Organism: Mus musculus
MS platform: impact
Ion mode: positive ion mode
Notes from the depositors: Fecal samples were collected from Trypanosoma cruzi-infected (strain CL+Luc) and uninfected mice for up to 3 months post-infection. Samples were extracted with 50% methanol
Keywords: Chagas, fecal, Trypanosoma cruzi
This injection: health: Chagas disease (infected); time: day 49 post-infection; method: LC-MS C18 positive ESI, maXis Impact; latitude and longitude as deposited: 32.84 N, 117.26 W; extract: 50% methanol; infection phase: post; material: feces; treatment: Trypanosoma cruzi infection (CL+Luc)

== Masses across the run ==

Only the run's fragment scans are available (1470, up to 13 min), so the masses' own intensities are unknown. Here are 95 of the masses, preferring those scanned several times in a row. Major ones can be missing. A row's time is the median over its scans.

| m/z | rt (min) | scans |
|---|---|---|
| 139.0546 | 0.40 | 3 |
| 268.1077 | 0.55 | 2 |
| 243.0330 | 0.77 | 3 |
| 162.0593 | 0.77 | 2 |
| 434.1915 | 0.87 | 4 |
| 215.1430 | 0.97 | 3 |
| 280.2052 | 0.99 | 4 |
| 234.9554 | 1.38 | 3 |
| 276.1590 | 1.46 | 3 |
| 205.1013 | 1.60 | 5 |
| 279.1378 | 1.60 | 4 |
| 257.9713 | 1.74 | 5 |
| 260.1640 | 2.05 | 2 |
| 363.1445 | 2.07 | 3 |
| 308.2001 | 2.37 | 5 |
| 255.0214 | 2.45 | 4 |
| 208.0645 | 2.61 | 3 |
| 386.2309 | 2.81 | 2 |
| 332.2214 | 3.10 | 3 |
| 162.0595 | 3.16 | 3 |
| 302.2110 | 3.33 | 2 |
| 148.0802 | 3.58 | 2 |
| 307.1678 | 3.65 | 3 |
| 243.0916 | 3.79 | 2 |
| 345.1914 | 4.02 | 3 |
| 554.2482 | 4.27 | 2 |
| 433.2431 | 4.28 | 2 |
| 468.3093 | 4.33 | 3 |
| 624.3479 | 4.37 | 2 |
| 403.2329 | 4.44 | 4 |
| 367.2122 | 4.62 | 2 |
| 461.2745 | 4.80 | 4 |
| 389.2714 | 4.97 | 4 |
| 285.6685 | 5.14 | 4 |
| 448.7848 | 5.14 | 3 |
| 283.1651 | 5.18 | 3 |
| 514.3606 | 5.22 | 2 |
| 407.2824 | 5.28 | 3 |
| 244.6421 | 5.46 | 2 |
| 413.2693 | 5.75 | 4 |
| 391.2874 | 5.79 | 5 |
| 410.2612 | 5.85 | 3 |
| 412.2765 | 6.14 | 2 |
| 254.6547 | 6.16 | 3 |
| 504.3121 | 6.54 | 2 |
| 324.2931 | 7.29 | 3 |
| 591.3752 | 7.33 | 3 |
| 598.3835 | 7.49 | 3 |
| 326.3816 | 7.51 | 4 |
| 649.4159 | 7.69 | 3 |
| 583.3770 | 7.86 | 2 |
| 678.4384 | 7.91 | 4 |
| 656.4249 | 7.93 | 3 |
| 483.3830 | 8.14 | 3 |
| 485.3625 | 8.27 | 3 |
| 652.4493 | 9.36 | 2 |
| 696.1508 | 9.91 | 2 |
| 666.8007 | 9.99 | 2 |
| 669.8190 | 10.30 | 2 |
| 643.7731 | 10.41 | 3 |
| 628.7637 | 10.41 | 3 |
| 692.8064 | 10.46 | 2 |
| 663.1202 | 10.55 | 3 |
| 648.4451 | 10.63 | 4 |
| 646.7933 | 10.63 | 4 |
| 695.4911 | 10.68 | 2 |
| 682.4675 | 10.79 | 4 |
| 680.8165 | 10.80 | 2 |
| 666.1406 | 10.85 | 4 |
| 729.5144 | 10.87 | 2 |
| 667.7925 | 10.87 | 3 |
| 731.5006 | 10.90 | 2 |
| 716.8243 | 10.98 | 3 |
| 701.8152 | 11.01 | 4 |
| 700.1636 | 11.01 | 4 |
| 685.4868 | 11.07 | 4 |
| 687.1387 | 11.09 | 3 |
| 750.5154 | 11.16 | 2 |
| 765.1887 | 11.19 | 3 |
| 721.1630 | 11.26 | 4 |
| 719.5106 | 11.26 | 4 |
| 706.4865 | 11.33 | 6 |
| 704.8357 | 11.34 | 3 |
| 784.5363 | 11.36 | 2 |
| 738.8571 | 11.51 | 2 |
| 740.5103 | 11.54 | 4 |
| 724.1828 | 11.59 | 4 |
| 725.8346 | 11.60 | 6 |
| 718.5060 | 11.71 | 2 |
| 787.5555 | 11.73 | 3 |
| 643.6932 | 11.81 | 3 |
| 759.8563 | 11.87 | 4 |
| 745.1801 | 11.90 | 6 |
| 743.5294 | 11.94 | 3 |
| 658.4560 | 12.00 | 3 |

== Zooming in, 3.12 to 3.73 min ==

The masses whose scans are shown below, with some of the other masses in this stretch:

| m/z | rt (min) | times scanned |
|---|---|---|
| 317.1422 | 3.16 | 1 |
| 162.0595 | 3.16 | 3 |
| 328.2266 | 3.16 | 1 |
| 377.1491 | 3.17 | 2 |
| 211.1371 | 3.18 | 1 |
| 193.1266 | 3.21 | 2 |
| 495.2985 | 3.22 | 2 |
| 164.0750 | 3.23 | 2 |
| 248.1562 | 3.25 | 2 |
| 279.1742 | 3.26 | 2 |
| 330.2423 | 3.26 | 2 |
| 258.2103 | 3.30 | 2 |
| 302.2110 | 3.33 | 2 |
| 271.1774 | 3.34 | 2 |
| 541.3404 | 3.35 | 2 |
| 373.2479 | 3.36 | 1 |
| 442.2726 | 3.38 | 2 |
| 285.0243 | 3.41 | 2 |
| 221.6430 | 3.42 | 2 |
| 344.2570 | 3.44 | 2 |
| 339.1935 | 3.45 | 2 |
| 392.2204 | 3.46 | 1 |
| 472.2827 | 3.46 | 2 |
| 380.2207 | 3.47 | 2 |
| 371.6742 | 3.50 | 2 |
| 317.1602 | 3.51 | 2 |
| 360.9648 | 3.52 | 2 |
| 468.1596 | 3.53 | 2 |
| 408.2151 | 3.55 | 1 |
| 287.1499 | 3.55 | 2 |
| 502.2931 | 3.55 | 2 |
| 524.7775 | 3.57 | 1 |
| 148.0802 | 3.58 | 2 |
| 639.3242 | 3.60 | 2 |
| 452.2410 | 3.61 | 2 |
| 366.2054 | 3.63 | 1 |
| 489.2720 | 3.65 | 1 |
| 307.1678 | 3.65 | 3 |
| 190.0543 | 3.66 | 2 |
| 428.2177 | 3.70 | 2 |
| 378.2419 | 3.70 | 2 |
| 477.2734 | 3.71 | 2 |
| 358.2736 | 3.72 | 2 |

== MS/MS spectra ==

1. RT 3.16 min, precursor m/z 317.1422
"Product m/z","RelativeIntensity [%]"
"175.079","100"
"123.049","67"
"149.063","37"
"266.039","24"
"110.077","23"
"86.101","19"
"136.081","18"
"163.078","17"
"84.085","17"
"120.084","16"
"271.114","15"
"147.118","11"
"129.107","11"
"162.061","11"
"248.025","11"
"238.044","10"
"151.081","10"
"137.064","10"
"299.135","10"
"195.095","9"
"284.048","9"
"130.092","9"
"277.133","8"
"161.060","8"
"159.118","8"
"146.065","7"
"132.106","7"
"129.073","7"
Ion formula C18H21O5+; adduct and structure open. This scan alone may not settle the call. Much of the strong signal is not assigned to this ion.

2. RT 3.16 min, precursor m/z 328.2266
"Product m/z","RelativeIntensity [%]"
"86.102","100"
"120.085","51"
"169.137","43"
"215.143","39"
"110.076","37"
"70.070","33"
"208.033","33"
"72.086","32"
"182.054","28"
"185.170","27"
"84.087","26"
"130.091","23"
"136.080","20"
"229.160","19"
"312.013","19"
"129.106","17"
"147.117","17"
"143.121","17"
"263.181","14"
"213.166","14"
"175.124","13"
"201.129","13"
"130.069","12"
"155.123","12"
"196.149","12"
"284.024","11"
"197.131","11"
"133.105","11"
Tentative composition C16H30N3O4+. This scan alone may not settle the call. Much of the strong signal is not assigned to this ion.

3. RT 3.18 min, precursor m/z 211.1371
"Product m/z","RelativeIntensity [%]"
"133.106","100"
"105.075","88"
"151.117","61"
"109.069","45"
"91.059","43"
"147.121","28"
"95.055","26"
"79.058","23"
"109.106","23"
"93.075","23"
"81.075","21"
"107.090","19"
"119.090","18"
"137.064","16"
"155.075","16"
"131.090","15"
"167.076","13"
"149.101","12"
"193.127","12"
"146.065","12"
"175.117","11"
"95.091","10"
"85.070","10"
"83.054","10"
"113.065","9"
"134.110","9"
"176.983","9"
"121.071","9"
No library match. Formula: undetermined. Neutral losses: H2O to 193.127, C4H8 to 155.075, C2H4O2 to 151.117, CH2O2 + H2O to 147.121.

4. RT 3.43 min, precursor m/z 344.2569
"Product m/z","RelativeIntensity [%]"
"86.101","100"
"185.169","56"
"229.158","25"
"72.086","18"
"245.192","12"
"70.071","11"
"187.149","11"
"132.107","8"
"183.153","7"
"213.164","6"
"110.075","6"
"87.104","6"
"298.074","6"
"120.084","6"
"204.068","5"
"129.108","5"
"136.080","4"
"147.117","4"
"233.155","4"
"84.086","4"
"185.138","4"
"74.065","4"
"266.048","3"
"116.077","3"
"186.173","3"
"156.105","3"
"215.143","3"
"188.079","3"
Tentative composition C17H34N3O4+. This scan alone may not settle the call. Much of the strong signal is not assigned to this ion.

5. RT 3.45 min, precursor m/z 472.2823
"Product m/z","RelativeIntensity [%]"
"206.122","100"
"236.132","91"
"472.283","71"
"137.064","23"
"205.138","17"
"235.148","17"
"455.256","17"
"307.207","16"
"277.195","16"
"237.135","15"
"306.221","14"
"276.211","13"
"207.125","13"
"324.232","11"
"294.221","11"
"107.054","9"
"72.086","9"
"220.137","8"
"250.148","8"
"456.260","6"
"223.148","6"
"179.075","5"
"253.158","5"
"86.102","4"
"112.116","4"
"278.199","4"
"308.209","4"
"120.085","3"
Tentative composition C26H38N3O5+. Estimated probability 0.64.
Candidates for C26H37N3O5 [M+H]+, with the chance of each:
COc1cc(CCC(=O)NCCCN(CCCCN)C(=O)CCc2ccc(O)cc2)ccc1O (in silico) (7%)
COc1cc(CCC(=O)NCCCCNCCCNC(=O)CCc2ccc(O)cc2)ccc1O (in silico) (3%)
not listed (90%)

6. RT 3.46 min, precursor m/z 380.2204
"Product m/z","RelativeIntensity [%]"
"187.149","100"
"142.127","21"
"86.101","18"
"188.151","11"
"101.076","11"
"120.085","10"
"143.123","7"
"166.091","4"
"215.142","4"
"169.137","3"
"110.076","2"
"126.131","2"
[M+H]+ of C19H29N3O5; a weak lead is Thr-Ile-Phe, CCC(C)C(NC(=O)C(N)C(C)O)C(=O)NC(Cc1ccccc1)C(=O)O or something close to it. This scan alone may not settle the call. Estimated probability 0.52.
Candidates for C19H29N3O5 [M+H]+, with the chance of each:
Thr-Ile-Phe, CCC(C)C(NC(=O)C(N)C(C)O)C(=O)NC(Cc1ccccc1)C(=O)O (7%)
Ile-Thr-Phe, CCC(C)C(N)C(=O)NC(C(=O)NC(Cc1ccccc1)C(=O)O)C(C)O (4%)
Leu-Thr-Phe, CC(C)CC(N)C(=O)NC(C(=O)NC(Cc1ccccc1)C(=O)O)C(C)O (4%)
Thr-Leu-Phe, CC(C)CC(NC(=O)C(N)C(C)O)C(=O)NC(Cc1ccccc1)C(=O)O (3%)
not listed (82%)

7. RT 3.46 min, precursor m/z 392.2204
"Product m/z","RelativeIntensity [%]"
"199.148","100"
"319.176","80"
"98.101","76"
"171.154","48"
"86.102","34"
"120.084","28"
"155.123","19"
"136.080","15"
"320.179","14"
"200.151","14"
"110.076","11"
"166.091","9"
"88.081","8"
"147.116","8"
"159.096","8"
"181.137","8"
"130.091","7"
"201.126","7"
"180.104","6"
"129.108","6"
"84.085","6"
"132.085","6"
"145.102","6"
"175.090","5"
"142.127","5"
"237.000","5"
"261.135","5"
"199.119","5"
Tentative composition C20H30N3O5+. This scan alone may not settle the call.

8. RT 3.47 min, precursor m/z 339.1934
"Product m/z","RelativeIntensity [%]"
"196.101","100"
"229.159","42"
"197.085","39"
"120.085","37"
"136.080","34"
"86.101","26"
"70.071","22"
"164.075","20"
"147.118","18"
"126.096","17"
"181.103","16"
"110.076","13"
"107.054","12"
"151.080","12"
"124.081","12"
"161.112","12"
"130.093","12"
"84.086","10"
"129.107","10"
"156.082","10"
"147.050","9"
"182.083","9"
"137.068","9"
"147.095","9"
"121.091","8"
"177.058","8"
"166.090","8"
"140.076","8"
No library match. Formula: undetermined. Small ions: 156.082 C11H10N+, 147.118 C11H15+.

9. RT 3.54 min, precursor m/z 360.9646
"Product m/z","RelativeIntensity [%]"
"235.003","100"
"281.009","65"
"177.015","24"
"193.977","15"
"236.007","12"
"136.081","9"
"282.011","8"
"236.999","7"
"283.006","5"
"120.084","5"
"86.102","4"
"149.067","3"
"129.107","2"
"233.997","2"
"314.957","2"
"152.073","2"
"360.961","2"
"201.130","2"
Tentative composition C11H9N2O6S3+.

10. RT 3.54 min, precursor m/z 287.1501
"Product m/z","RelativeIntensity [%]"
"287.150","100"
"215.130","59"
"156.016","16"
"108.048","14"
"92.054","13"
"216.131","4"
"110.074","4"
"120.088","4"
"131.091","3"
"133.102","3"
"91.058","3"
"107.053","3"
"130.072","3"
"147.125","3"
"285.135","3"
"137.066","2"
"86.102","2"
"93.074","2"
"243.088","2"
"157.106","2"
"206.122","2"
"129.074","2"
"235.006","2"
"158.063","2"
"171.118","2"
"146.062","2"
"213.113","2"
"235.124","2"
Likely formula C12H24O6 ([M+Na]+, ion C12H24NaO6+). Estimated probability 0.84. Class: Carboxylic acids and derivatives. This scan alone may not settle the call.
Candidates for C12H24O6 [M+Na]+, with the chance of each:
3-[2-[2-(2-propoxyethoxy)ethoxy]ethoxy]propanoic acid, CCCOCCOCCOCCOCCC(=O)O (39%)
not listed (61%)

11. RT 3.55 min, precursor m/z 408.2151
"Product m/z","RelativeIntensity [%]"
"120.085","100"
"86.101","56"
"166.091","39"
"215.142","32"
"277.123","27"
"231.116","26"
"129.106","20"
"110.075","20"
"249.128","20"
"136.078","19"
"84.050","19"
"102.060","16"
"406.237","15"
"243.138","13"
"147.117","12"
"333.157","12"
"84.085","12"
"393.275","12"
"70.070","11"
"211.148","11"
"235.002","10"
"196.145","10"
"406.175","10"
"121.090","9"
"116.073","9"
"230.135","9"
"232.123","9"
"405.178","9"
Fragments: 249.128 C18H17O+, 215.142 C10H19N2O3+, 147.117 C11H15+. Likely formula C20H29N3O6 ([M+H]+, ion C20H30N3O6+). Much of the strong signal is not assigned to this ion.

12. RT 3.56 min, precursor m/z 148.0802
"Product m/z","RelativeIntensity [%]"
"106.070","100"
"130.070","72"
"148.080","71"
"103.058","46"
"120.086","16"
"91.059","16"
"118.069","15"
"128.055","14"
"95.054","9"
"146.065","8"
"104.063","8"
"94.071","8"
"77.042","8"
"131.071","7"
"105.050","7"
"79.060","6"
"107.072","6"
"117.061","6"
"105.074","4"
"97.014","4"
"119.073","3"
Likely formula C6H13NOS ([M+H]+, ion C6H14NOS+). This scan alone may not settle the call. Estimated probability 0.77.

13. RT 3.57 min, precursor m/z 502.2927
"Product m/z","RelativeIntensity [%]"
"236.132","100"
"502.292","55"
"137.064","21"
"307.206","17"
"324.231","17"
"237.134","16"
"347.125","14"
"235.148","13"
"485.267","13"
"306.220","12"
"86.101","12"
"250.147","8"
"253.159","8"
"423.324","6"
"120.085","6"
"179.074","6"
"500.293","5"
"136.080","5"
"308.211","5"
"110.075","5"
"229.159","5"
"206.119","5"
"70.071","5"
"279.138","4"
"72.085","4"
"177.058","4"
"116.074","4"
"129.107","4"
Fragments: 485.267 C27H37N2O6+, 347.125 C17H19N2O6+, 306.220 C17H28N3O2+. Tentative composition C27H40N3O6+. Estimated probability 0.60.
Candidates for C27H39N3O6 [M+H]+, with the chance of each:
COc1cc(CCC(=O)NCCCN(CCCCN)C(=O)CCc2ccc(O)c(OC)c2)ccc1O (in silico) (9%)
COc1cc(CCC(=O)NCCCCNCCCNC(=O)CCc2ccc(O)c(OC)c2)ccc1O (in silico) (4%)
not listed (87%)

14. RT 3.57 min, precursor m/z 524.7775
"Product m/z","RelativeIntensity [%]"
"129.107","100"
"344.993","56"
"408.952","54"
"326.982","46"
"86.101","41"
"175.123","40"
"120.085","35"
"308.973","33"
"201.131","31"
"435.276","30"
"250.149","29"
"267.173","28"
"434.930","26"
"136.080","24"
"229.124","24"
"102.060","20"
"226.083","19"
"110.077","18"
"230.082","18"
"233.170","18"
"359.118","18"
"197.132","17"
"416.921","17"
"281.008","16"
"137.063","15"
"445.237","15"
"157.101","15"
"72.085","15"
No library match. Formula: undetermined.

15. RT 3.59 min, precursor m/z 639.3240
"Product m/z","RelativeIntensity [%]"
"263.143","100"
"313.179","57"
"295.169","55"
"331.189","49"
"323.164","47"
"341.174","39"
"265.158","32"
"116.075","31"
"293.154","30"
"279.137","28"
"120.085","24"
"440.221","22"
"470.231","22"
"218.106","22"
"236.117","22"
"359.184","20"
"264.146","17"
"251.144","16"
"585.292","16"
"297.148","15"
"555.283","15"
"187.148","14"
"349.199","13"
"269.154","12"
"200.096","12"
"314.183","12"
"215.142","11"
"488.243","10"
Tentative composition C30H47N4O11+. Estimated probability 0.64.
Candidates for C30H46N4O11 [M+H]+, with the chance of each:
CC(C)CC(NC(=O)C(NCC(=O)C(O)C(O)C(O)CO)C(C)O)C(=O)NC(Cc1ccccc1)C(=O)N1CCCC1C(=O)O (in silico) (14%)
not listed (86%)

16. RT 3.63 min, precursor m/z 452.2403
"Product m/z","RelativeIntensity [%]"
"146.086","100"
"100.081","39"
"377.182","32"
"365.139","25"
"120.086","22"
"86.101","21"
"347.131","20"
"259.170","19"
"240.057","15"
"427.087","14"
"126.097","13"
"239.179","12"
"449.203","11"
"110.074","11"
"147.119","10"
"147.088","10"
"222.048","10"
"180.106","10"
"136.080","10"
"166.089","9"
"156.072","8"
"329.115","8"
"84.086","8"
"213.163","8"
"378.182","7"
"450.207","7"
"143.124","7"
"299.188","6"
Likely formula C22H33N3O7 ([M+H]+, ion C22H34N3O7+). This scan alone may not settle the call. Estimated probability 0.84.

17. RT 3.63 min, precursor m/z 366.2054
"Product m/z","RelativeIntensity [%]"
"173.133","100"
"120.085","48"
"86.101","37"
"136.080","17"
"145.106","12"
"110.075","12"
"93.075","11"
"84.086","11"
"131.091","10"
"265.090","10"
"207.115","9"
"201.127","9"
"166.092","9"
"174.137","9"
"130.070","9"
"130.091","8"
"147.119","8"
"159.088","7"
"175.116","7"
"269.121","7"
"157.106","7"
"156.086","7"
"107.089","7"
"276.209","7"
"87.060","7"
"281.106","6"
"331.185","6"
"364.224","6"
Assigned ions: 276.209 C16H26N3O+, 269.121 C17H17O3+, 207.115 C11H15N2O2+, 173.133 C13H17+, 147.119 C11H15+. [M+H]+ of C18H27N3O5; a weak lead is Ser-Leu-Phe, CC(C)CC(NC(=O)C(N)CO)C(=O)NC(Cc1ccccc1)C(=O)O or something close to it.

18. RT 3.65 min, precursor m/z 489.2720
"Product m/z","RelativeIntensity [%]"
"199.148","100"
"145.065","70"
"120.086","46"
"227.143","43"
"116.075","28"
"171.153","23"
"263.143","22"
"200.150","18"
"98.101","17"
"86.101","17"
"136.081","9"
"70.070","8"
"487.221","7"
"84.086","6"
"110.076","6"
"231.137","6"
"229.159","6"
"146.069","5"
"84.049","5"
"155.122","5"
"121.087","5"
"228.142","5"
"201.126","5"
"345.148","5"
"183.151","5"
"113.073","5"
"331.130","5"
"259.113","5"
Assigned product ions: 228.142 C15H18NO+, 199.148 C15H19+, 145.065 C10H9O+. Tentative composition C25H37N4O6+. Estimated probability 0.64.

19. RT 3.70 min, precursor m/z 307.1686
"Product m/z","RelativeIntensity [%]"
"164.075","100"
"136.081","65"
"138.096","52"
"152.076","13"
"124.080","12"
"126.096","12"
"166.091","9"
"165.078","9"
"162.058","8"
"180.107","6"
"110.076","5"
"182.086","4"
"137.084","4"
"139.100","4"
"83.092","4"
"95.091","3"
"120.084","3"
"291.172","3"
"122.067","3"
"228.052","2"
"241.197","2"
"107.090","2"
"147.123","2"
Tentative composition C16H23N2O4+. The call may need more than this one scan. Much of the strong signal is not assigned to this ion.

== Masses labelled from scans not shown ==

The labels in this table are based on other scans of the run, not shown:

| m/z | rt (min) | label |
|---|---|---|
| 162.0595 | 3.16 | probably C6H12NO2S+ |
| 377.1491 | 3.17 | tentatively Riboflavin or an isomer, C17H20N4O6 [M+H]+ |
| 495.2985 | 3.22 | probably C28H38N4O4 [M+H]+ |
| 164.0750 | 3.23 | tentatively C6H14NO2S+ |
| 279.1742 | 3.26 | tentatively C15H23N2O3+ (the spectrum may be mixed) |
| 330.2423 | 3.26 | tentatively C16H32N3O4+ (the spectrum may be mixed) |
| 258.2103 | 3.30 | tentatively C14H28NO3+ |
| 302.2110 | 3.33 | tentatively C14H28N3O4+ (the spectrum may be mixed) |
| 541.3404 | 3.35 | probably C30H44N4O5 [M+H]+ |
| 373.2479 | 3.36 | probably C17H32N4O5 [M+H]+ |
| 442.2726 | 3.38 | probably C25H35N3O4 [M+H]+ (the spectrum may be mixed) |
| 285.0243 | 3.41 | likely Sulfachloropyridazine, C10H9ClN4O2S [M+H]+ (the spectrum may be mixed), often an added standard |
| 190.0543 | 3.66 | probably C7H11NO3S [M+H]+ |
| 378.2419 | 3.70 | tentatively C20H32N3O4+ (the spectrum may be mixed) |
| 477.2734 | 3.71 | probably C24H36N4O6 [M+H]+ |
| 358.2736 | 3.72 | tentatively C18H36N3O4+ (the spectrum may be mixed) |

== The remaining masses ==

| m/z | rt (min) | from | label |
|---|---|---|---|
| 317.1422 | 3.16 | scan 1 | probably C18H21O5+ (the spectrum may be mixed) |
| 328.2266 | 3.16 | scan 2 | tentatively C16H30N3O4+ (the spectrum may be mixed) |
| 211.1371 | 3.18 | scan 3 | not assigned |
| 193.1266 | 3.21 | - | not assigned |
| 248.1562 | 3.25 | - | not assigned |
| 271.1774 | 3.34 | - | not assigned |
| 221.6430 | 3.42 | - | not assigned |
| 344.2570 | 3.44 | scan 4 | tentatively C17H34N3O4+ (the spectrum may be mixed) |
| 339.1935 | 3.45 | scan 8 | not assigned |
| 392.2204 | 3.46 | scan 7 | tentatively C20H30N3O5+ |
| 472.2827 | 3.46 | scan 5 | tentatively C26H38N3O5+ |
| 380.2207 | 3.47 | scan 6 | tentatively Thr-Ile-Phe or an isomer, C19H29N3O5 [M+H]+ |
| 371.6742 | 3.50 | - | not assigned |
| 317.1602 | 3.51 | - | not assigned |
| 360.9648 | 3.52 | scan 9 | tentatively C11H9N2O6S3+ |
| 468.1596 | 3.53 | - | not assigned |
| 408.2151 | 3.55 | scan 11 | probably C20H29N3O6 [M+H]+ (the spectrum may be mixed) |
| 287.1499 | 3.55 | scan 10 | probably C12H24O6 [M+Na]+ |
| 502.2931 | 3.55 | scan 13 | tentatively C27H40N3O6+ |
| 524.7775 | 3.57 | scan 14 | not assigned |
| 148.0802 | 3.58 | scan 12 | probably C6H13NOS [M+H]+ |
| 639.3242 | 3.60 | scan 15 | tentatively C30H47N4O11+ |
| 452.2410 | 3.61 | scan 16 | probably C22H33N3O7 [M+H]+ |
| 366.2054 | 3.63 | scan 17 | tentatively Ser-Leu-Phe or an isomer, C18H27N3O5 [M+H]+ |
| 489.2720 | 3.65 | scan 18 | tentatively C25H37N4O6+ |
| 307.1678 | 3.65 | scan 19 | tentatively C16H23N2O4+ (the spectrum may be mixed) |
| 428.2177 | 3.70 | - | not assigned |